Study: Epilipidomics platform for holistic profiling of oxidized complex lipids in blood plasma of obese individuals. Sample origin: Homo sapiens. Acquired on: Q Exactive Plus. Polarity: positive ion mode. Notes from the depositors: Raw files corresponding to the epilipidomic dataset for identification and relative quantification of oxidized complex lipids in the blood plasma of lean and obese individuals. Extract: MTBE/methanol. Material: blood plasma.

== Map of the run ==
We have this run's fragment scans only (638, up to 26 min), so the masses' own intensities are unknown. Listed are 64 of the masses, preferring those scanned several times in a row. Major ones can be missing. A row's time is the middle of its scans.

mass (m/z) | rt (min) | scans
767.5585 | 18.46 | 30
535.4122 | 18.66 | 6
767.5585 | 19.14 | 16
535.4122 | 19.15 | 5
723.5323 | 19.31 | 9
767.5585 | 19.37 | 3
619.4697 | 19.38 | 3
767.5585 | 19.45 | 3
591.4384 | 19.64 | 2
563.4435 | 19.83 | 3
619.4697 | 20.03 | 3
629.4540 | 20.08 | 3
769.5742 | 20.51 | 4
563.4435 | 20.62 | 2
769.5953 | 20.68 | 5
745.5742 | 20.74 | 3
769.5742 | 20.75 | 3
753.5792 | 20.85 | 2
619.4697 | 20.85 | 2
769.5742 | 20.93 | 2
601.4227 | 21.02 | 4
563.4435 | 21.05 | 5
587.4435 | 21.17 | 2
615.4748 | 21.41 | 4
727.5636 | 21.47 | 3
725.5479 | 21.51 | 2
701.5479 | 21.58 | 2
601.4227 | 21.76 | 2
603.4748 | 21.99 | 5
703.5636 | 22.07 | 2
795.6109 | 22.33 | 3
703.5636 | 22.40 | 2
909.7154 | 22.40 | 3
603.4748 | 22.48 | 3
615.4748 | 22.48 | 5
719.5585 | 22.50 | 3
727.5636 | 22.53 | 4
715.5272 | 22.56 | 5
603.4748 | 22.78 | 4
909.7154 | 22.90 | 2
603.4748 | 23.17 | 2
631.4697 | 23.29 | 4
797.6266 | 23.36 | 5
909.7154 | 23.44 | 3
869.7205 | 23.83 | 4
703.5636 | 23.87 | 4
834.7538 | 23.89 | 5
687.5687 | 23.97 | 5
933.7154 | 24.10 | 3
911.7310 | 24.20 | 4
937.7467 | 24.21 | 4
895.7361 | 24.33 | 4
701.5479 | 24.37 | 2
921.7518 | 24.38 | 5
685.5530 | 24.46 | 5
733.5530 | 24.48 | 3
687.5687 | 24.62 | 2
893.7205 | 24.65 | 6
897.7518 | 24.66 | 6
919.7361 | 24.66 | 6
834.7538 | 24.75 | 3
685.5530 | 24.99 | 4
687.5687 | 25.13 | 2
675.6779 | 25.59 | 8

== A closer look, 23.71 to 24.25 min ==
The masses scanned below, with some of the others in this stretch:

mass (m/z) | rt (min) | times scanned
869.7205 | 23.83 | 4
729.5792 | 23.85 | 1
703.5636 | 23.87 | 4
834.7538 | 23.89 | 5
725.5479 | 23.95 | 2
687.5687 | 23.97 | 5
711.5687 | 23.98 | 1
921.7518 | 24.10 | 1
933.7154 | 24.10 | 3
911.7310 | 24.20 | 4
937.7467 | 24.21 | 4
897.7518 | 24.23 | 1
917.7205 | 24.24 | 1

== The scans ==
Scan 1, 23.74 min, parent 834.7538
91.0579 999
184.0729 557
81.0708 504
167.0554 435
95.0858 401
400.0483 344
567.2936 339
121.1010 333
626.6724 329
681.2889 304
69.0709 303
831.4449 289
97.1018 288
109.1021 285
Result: Small ions: 97.1018 C7H13+, 95.0858 C7H11+.

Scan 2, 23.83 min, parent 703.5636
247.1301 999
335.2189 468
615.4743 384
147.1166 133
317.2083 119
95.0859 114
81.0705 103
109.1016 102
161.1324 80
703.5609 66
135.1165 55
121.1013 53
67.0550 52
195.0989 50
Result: Best ion formula, uncertain: C45H76NaO4+.

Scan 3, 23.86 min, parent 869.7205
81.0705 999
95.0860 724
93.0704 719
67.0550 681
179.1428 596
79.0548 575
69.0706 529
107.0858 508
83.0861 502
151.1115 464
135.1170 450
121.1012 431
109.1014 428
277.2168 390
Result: Best ion formula, uncertain: C53H98NaO7+. This spectrum alone may not be enough to confirm it. (p = 0.54).
Peak formulas, by exact mass:
67.0550 C5H7+
69.0706 C5H9+
79.0548 C6H7+
81.0705 C6H9+
83.0861 C6H11+
93.0704 C7H9+
95.0860 C7H11+
107.0858 C8H11+
109.1014 C8H13+
121.1012 C9H13+
135.1170 C10H15+
151.1115 C10H15O+
179.1428 C12H19O+
277.2168 C18H29O2+

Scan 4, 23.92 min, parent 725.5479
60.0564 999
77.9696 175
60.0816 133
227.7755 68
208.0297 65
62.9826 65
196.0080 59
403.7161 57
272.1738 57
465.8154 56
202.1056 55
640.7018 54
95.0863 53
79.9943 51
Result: Small ions: 95.0863 C7H11+.

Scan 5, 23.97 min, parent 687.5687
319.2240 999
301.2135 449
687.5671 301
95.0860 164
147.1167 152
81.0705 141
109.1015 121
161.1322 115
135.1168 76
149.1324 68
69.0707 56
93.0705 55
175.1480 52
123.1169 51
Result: Best ion formula, uncertain: C45H76NaO3+.

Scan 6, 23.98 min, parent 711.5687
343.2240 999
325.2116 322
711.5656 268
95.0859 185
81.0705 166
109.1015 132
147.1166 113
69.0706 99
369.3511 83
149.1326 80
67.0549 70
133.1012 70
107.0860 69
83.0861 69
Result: Best ion formula, uncertain: C47H76NaO3+.

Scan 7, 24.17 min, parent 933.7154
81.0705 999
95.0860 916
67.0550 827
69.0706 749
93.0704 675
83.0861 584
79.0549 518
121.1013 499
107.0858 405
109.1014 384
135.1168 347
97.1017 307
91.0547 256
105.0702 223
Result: Small ions: 121.1013 C9H13+, 109.1014 C8H13+, 107.0858 C8H11+, 105.0702 C8H9+, 97.1017 C7H13+, 95.0860 C7H11+, 93.0704 C7H9+, 91.0547 C7H7+, 83.0861 C6H11+, 81.0705 C6H9+, 79.0549 C6H7+, 69.0706 C5H9+. Commonly read as 91.0547 (benzyl or tropylium), though other structures fit.

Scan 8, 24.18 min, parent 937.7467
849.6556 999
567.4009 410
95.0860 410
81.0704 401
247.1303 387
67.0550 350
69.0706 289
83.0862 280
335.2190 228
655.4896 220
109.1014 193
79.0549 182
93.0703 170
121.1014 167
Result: Best ion formula, uncertain: C57H102NaO8+. (p = 0.68).
Peak formulas, by exact mass:
67.0550 C5H7+
69.0706 C5H9+
79.0549 C6H7+
81.0704 C6H9+
83.0862 C6H11+
93.0703 C7H9+
95.0860 C7H11+
109.1014 C8H13+
121.1014 C9H13+

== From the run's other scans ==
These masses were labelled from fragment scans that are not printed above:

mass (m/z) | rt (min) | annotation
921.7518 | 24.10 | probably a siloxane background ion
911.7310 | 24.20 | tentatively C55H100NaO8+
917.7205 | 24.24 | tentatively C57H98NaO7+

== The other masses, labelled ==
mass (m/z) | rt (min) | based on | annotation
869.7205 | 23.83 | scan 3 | tentatively C53H98NaO7+
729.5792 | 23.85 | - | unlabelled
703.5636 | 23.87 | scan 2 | tentatively C45H76NaO4+
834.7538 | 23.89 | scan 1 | unlabelled
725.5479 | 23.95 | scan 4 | unlabelled
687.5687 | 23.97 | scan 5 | tentatively C45H76NaO3+
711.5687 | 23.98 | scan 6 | tentatively C47H76NaO3+
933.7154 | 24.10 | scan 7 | unlabelled
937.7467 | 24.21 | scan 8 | tentatively C57H102NaO8+
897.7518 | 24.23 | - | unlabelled